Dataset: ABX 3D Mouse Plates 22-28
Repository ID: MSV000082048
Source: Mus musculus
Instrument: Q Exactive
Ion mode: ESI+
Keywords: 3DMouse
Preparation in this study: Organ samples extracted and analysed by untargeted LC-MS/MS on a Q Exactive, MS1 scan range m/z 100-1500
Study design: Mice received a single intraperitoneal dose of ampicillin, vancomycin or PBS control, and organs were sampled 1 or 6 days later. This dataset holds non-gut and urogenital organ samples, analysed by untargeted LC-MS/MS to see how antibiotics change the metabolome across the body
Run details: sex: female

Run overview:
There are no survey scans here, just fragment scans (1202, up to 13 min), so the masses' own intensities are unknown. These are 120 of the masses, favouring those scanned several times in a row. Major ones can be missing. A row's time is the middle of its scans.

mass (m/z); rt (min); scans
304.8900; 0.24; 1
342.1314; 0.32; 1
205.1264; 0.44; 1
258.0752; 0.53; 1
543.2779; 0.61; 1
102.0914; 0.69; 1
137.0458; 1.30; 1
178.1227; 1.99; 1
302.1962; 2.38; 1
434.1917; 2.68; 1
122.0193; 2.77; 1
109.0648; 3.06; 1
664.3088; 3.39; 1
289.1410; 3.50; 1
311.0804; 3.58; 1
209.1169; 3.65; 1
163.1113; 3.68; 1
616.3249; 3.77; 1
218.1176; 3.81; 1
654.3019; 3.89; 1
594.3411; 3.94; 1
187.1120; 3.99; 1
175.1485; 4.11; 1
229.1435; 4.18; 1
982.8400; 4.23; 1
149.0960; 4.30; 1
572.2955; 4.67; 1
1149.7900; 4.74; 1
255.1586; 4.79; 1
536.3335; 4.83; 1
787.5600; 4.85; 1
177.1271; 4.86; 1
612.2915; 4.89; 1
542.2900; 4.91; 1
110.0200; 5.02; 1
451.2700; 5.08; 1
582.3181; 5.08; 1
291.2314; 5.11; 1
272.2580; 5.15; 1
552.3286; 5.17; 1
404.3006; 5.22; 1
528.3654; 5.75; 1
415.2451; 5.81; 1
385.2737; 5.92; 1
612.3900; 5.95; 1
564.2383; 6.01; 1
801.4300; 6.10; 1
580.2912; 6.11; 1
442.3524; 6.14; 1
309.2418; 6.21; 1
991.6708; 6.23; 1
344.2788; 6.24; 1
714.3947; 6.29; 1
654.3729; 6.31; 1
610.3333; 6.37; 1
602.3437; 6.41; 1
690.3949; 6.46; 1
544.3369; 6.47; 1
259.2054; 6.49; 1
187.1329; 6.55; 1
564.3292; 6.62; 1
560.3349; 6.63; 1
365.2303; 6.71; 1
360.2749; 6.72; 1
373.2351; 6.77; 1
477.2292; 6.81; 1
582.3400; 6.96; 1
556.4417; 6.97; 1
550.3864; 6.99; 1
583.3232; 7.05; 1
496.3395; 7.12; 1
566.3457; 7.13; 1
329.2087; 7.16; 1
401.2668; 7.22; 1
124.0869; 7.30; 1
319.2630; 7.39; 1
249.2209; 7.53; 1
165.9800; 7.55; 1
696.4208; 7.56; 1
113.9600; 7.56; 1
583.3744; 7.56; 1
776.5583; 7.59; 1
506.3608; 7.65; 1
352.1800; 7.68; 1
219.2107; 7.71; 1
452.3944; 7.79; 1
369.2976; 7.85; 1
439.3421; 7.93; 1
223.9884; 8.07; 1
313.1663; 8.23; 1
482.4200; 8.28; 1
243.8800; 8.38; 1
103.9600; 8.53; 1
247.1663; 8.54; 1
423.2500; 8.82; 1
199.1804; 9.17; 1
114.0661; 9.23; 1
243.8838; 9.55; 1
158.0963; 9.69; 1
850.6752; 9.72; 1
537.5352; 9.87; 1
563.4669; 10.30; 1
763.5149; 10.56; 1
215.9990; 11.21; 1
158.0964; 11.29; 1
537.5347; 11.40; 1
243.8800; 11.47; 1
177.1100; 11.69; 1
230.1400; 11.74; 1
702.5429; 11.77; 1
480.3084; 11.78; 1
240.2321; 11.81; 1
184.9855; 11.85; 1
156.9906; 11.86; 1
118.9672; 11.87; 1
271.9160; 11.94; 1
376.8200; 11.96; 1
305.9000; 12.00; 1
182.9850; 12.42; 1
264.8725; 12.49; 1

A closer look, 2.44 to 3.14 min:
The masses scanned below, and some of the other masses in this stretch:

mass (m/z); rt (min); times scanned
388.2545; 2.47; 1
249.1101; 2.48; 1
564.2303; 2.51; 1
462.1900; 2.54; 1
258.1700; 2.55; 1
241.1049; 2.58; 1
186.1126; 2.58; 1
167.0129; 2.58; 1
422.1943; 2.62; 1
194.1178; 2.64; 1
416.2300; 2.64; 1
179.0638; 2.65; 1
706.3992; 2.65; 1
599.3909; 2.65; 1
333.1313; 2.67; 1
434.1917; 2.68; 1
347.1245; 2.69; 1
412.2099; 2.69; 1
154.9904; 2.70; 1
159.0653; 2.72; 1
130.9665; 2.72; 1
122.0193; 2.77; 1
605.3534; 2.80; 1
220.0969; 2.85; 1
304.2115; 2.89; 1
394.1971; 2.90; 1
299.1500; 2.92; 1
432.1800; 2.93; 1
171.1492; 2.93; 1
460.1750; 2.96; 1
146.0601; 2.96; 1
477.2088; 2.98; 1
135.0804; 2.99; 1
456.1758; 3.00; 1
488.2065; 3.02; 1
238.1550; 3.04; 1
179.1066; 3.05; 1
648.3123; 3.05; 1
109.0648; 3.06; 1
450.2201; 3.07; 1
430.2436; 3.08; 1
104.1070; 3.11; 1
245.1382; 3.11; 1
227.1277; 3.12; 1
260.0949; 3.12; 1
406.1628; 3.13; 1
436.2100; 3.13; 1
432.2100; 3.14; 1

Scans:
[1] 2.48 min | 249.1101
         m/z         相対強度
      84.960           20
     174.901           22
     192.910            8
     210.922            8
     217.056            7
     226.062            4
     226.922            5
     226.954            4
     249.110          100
Likely inorganic or metal-containing ion. (p = 0.80)

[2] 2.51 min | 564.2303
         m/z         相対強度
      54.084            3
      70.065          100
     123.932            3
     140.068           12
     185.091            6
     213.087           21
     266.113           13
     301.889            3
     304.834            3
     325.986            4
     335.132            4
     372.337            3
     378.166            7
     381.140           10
Small ions: 70.065 C4H8N+. Often a marker: 70.065 (proline immonium); isomers are possible. Ranked ion formulas (unconfirmed): C28H35N3NaO8+, score 0.17. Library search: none.

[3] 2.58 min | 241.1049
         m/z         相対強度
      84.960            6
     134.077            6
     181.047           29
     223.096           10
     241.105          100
Best ion formula, uncertain: C10H18NaO5+. A better scan would help confirm this. (p = 0.82).
Peak formulas, by exact mass:
  m/z 181.047 C7H10NaO4+ (loss of C3H8O)
  m/z 241.105 precursor

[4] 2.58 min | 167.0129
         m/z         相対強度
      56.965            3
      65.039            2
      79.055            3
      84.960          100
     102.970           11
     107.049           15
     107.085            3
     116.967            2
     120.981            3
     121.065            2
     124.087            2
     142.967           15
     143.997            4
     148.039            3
Likely calcium adduct ion: CaC5H7N2O2+. (p = 0.86)

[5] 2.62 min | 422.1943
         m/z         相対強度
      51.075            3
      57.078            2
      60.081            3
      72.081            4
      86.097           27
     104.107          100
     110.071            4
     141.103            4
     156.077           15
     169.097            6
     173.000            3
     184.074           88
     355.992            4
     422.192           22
Small ions: 156.077 C6H10N3O2+, 104.107 C5H14NO+, 86.097 C5H12N+. Often a marker: 104.107 (choline); isomers are possible. No formula scored well. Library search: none.

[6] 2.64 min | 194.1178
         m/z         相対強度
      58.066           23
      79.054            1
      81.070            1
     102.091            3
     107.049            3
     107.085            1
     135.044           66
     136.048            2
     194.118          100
[M]+ of C11H16NO2; best candidate, uncertain: (4-carboxyphenyl)methyl-trimethylazanium, C[N+](C)(C)Cc1ccc(C(=O)O)cc1. (p = 0.58).
Peak formulas, by exact mass:
  m/z 58.066 C3H8N+
  m/z 107.049 C7H7O+ (loss of C4H9NO)
  m/z 135.044 C8H7O2+ (loss of C3H9N)
  m/z 194.118 precursor
Ranked candidates for C11H16NO2 [M]+:
  0.58 (4-carboxyphenyl)methyl-trimethylazanium, C[N+](C)(C)Cc1ccc(C(=O)O)cc1
  0.06 (3-carboxyphenyl)methyl-trimethylazanium, C[N+](C)(C)Cc1cccc(C(=O)O)c1
  0.36 none of these

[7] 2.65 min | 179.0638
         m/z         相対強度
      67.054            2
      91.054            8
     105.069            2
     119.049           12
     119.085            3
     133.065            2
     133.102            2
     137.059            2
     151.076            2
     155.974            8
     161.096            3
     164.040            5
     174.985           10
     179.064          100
Best ion formula, uncertain: C9H11N2S+. This spectrum alone may not be enough to confirm it.

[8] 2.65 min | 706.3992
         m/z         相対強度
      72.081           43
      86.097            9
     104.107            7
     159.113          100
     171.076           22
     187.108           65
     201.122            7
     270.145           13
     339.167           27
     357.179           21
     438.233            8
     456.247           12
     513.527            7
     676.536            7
Best ion formula, uncertain: C30H56N7O12+. A better scan would help confirm this. (p = 0.73).
Peak formulas, by exact mass:
  m/z 72.081 C4H10N+
  m/z 86.097 C5H12N+
  m/z 104.107 C5H14NO+
  m/z 159.113 C7H15N2O2+
  m/z 171.076 C7H11N2O3+
  m/z 187.108 C8H15N2O3+
  m/z 339.167 C15H23N4O5+
Ranked candidates for C30H55N7O12 [M+H]+:
  0.11 CC(C)CC(NC(=O)C(NC(=O)C(CO)NC(=O)C(NC(=O)C(NC(=O)C(N)CO)C(C)C)C(C)O)C(C)C)C(=O)NC(C(=O)O)C(C)O (in silico)
  0.89 none of these

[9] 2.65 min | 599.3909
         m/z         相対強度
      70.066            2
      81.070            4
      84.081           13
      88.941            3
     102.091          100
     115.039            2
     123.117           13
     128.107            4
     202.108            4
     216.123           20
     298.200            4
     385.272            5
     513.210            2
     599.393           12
Small ions: 123.117 C9H15+, 102.091 C5H12NO+, 84.081 C5H10N+. Ranked ion formulas (unconfirmed): C31H55N2O9+, score 0.20. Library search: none.

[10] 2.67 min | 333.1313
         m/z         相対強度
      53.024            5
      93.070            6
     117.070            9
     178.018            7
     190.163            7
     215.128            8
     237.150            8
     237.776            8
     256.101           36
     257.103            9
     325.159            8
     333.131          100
Small ions: 117.070 C9H9+, 93.070 C7H9+. No formula scored well. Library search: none.

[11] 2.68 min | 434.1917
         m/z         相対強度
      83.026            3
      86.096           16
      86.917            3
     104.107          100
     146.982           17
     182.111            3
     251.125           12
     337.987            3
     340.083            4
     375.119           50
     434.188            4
Tentatively the lipid LPC 9:1;O (C17H34NO8P, [M+Na]+). (p = 0.50).
Peak formulas, by exact mass:
  m/z 86.096 C5H12N+
  m/z 104.107 C5H14NO+
  m/z 146.982 C2H5NaO4P+
  m/z 251.125 C12H20NaO4+
  m/z 375.119 C14H25NaO8P+ (loss of C3H9N)
  m/z 434.188 precursor

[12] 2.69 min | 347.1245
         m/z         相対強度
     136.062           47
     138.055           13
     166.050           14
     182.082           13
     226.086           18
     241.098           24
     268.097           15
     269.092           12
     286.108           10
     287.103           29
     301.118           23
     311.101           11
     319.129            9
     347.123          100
Best ion formula, uncertain: C17H19N2O6+. (p = 0.57).
Peak formulas, by exact mass:
  m/z 138.055 C7H8NO2+
  m/z 166.050 C8H8NO3+
  m/z 182.082 C9H12NO3+
  m/z 226.086 C14H12NO2+
  m/z 241.098 C14H13N2O2+
  m/z 268.097 C16H14NO3+ (loss of CH5NO3)
  m/z 269.092 C15H13N2O3+ (loss of C2H6O3)
  m/z 286.108 C16H16NO4+ (loss of CH3NO2)
  m/z 287.103 C15H15N2O4+ (loss of C2H4O2)
  m/z 301.118 C16H17N2O4+ (loss of CH2O2)
  m/z 319.129 C16H19N2O5+ (loss of CO)
  m/z 347.123 precursor
Ranked candidates for C17H18N2O6 [M+H]+:
  0.14 O=Cc1cc(CCC(=O)O)c(Cc2[nH]c(C=O)cc2CCC(=O)O)[nH]1
  0.86 none of these

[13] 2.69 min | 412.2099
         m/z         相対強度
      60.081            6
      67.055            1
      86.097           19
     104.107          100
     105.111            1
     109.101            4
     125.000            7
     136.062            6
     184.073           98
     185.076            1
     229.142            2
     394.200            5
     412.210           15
Comes out with scan 11, and together they fit one molecule, C17H34NO8P, as [M+Na]+ there and [M+H]+ here. Tentatively the lipid LPC 9:1;O (C17H34NO8P, [M+H]+). (p = 0.76).
Peak formulas, by exact mass:
  m/z 60.081 C3H10N+
  m/z 86.097 C5H12N+
  m/z 104.107 C5H14NO+
  m/z 109.101 C8H13+
  m/z 125.000 C2H6O4P+
  m/z 184.073 C5H15NO4P+
  m/z 394.200 C17H33NO7P+ (loss of H2O)
  m/z 412.210 precursor

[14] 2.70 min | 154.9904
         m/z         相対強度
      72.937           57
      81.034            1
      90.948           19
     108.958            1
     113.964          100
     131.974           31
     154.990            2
Likely inorganic or metal-containing ion. (p = 0.80)

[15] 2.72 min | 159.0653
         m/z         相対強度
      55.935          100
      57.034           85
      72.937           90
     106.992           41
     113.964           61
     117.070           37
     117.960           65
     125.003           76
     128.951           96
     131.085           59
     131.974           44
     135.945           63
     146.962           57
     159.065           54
Best ion formula, uncertain: C7H11O4+. A better scan would help confirm this. Some main peaks are unassigned, so the spectrum may be mixed.

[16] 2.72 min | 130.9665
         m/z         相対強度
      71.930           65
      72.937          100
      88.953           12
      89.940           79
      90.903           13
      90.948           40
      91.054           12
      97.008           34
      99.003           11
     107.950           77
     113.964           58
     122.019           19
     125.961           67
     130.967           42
Likely iron adduct ion: FeC2H5NO2+. (p = 0.97)

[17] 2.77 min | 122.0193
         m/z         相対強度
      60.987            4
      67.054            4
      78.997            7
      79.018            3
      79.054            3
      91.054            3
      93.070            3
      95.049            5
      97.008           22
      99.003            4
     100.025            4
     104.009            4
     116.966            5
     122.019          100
Mass differences fit H2O to 104.009. No formula scored well. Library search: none.

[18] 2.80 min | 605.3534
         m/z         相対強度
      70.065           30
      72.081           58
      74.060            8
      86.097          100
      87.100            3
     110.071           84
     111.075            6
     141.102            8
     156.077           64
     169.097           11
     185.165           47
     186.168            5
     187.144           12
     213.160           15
Small ions: 156.077 C6H10N3O2+, 141.102 C7H13N2O+, 110.071 C5H8N3+, 86.097 C5H12N+, 74.060 C3H8NO+, 72.081 C4H10N+, 70.065 C4H8N+. Often a marker: 110.071 (histidine immonium), 70.065 (proline immonium); isomers are possible. Ranked ion formulas (unconfirmed): C31H49N4O8+, score 0.09. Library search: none.

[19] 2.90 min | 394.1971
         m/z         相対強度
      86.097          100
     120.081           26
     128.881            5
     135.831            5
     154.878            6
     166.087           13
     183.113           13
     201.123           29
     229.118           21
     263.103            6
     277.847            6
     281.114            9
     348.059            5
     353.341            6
C19H28N3O6+; most likely C19H27N3O6 as [M+H]+. No structure assigned. (p = 0.97).
Peak formulas, by exact mass:
  m/z 86.097 C5H12N+
  m/z 120.081 C8H10N+
  m/z 166.087 C9H12NO2+
  m/z 183.113 C9H15N2O2+
  m/z 201.123 C9H17N2O3+
  m/z 229.118 C10H17N2O4+
  m/z 263.103 C13H15N2O4+
  m/z 281.114 C13H17N2O5+

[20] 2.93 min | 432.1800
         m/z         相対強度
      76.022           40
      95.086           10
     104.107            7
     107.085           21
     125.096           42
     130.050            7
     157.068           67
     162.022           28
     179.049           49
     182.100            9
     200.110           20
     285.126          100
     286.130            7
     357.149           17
C18H30N3O7S+; most likely C18H29N3O7S as [M+H]+. No structure assigned. (p = 0.87). Likely class: Carboxylic acids and derivatives.
Peak formulas, by exact mass:
  m/z 76.022 C2H6NS+
  m/z 95.086 C7H11+
  m/z 104.107 C5H14NO+
  m/z 107.085 C8H11+
  m/z 125.096 C8H13O+
  m/z 130.050 C5H8NO3+
  m/z 157.068 C8H13OS+
  m/z 162.022 C5H8NO3S+
  m/z 182.100 C10H16NS+
  m/z 200.110 C10H18NOS+
  m/z 285.126 C13H21N2O3S+
  m/z 357.149 C16H25N2O5S+ (loss of C2H5NO2)

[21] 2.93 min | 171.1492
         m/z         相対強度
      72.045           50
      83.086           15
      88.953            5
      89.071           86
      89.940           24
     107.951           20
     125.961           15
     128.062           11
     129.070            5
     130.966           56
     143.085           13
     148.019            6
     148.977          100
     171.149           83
Best ion formula, uncertain: C9H19N2O+.

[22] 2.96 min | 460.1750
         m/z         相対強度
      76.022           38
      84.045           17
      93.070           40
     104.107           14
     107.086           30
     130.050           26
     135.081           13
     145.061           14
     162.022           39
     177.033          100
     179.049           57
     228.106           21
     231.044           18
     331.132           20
Best ion formula, uncertain: C19H30N3O8S+. (p = 0.59).
Peak formulas, by exact mass:
  m/z 76.022 C2H6NS+
  m/z 84.045 C4H6NO+
  m/z 93.070 C7H9+
  m/z 104.107 C5H14NO+
  m/z 107.086 C8H11+
  m/z 130.050 C5H8NO3+
  m/z 135.081 C9H11O+
  m/z 145.061 C5H9N2O3+
  m/z 162.022 C5H8NO3S+
  m/z 228.106 C11H18NO2S+
  m/z 331.132 C14H23N2O5S+
Ranked candidates for C19H29N3O8S [M+H]+:
  0.18 CCC=CC=CC(CC(=O)O)SCC(NC(=O)CCC(N)C(=O)O)C(=O)NCC(=O)O (in silico)
  0.82 none of these

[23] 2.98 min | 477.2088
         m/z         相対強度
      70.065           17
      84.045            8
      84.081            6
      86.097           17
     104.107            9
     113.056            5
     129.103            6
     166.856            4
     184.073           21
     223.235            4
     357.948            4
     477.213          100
Small ions: 129.103 C6H13N2O+, 104.107 C5H14NO+, 86.097 C5H12N+, 84.081 C5H10N+, 84.045 C4H6NO+, 70.065 C4H8N+. Often a marker: 104.107 (choline), 84.081 (lysine or pipecolate immonium), 84.045 (glutamate or glutamine fragment); isomers are possible. Ranked ion formulas (unconfirmed): C21H29N6O7+, score 0.08. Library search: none.

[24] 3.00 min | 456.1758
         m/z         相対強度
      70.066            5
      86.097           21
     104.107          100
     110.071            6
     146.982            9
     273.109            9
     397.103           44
Mass differences fit C3H9N to 397.103. Ranked ion formulas (unconfirmed): C23H26N3O7+, score 0.84. If right, neutral C23H25N3O7, [M+H]+. If C23H26N3O7+: peaks explained: 397.103 C20H17N2O7+, 273.109 C11H17N2O6+, 110.071 C5H8N3+, 104.107 C5H14NO+, 86.097 C5H12N+, 70.066 C4H8N+. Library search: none.

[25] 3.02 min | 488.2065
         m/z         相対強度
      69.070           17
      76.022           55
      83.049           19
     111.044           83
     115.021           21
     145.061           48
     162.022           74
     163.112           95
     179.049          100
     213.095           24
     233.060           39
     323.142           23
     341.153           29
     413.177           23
Best ion formula, uncertain: C21H34N3O8S+. (p = 0.58).
Peak formulas, by exact mass:
  m/z 69.070 C5H9+
  m/z 76.022 C2H6NS+
  m/z 83.049 C5H7O+
  m/z 111.044 C6H7O2+
  m/z 115.021 C5H7OS+
  m/z 145.061 C5H9N2O3+
  m/z 162.022 C5H8NO3S+
  m/z 163.112 C11H15O+
  m/z 213.095 C11H17O2S+
  m/z 323.142 C16H23N2O3S+
  m/z 341.153 C16H25N2O4S+

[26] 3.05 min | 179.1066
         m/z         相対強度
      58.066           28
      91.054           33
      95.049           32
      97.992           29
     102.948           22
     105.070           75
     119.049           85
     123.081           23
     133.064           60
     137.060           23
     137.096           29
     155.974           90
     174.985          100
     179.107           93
Ion formula C11H15O2+; adduct and structure open. (p = 0.99).
Peak formulas, by exact mass:
  m/z 91.054 C7H7+ (loss of C4H8O2)
  m/z 95.049 C6H7O+ (loss of C5H8O)
  m/z 105.070 C8H9+ (loss of C3H6O2)
  m/z 119.049 C8H7O+ (loss of C3H8O)
  m/z 123.081 C8H11O+ (loss of C3H4O)
  m/z 133.064 C9H9O+ (loss of C2H6O)
  m/z 137.060 C8H9O2+ (loss of C3H6)
  m/z 137.096 C9H13O+ (loss of C2H2O)
  m/z 179.107 precursor

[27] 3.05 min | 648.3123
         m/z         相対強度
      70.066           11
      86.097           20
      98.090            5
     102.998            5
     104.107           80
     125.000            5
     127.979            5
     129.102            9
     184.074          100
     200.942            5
Best ion formula, uncertain: C28H52NNaO12P+. This ion alone may not settle the call. (p = 0.90).
Peak formulas, by exact mass:
  m/z 70.066 C4H8N+
  m/z 86.097 C5H12N+
  m/z 104.107 C5H14NO+

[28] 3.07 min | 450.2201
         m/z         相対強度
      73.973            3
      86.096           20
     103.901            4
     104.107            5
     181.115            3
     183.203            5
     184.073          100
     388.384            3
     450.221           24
Small ions: 104.107 C5H14NO+, 86.096 C5H12N+. No formula scored well. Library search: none.

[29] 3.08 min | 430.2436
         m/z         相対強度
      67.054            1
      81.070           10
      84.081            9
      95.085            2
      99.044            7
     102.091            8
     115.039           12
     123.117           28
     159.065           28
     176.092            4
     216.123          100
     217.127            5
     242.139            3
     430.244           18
Likely COC(=O)CCC(=O)OCCN1C(C)(C)CC(OC(=O)CCC(=O)OC)CC1(C)C (C21H35NO8, [M+H]+). (p = 0.78).
Peak formulas, by exact mass:
  m/z 81.070 C6H9+
  m/z 84.081 C5H10N+ tetrahydropyridinium (piperidine type)
  m/z 99.044 C5H7O2+
  m/z 102.091 C5H12NO+
  m/z 115.039 C5H7O3+ (piece *C(=O)CCC(=O)OC)
  m/z 123.117 C9H15+
  m/z 159.065 C7H11O4+ (piece *CCOC(=O)CCC(=O)OC)
  m/z 176.092 C7H14NO4+
  m/z 216.123 C10H18NO4+
  m/z 430.244 precursor
Ranked candidates for C21H35NO8 [M+H]+:
  0.78 COC(=O)CCC(=O)OCCN1C(C)(C)CC(OC(=O)CCC(=O)OC)CC1(C)C
  0.22 none of these

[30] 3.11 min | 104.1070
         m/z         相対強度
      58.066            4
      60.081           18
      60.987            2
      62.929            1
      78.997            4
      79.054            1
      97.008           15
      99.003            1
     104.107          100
C5H14NO, seen as [M]+; assigned to Choline, C[N+](C)(C)CCO.

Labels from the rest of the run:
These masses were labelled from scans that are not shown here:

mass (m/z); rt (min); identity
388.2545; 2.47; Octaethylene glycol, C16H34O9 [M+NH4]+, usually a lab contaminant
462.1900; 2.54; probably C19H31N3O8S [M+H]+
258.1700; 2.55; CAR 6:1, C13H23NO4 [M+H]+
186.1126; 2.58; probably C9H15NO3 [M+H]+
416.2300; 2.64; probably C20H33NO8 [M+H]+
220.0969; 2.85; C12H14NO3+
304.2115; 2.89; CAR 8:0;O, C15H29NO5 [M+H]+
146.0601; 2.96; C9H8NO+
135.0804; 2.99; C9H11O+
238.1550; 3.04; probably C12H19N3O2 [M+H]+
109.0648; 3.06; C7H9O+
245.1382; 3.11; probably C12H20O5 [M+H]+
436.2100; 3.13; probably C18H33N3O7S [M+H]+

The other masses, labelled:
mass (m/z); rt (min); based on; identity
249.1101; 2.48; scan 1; probably an inorganic or metal-containing ion
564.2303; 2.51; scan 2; unlabelled
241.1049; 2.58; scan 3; tentatively C10H18NaO5+
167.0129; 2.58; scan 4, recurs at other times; probably a calcium adduct ion (perhaps background, or a peak's tail)
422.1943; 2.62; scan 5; unlabelled
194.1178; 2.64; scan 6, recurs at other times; tentatively (4-carboxyphenyl)methyl-trimethylazanium, C11H16NO2 [M]+, usually a lab contaminant (perhaps background, or a peak's tail)
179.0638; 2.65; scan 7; tentatively C9H11N2S+
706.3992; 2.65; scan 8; tentatively C30H56N7O12+
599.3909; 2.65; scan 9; unlabelled
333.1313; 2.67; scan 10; unlabelled
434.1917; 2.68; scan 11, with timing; probably [M+Na]+ of the molecule that gives 412.2099 (tentatively LPC 9:1;O)
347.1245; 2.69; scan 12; tentatively C17H19N2O6+
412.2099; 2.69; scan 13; tentatively LPC 9:1;O, C17H34NO8P [M+H]+
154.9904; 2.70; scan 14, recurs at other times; probably an inorganic or metal-containing ion (perhaps background, or a peak's tail)
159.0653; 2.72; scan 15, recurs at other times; tentatively C7H11O4+ (the spectrum may be mixed) (perhaps background, or a peak's tail)
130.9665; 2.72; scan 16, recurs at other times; probably an iron adduct ion (perhaps background, or a peak's tail)
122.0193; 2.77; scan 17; unlabelled
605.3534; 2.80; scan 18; unlabelled
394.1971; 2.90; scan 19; probably C19H27N3O6 [M+H]+
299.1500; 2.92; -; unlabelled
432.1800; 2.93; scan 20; probably C18H29N3O7S [M+H]+
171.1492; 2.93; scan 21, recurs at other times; tentatively C9H19N2O+ (perhaps background, or a peak's tail)
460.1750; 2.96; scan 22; tentatively C19H30N3O8S+
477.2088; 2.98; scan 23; unlabelled
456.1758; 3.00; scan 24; unlabelled
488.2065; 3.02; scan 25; tentatively C21H34N3O8S+
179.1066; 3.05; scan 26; C11H15O2+
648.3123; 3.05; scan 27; tentatively C28H52NNaO12P+
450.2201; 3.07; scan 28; unlabelled
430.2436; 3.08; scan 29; likely COC(=O)CCC(=O)OCCN1C(C)(C)CC(OC(=O)CCC(=O)OC)CC1(C)C, C21H35NO8 [M+H]+, usually a lab contaminant
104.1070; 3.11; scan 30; likely Choline, C5H14NO [M]+
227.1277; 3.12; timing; probably [M+H-H2O]+ of the molecule that gives 245.1382 (C12H20O5)
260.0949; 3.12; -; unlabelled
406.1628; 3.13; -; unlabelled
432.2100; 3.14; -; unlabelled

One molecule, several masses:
- At 2.69 min, 2 masses probably come from one molecule, tentatively LPC 9:1;O (C17H34NO8P): 412.2099 [M+H]+ and 434.1917 [M+Na]+.
- At 3.11 min, 2 masses probably come from one molecule, C12H20O5: 245.1382 [M+H]+ and 227.1277 [M+H-H2O]+.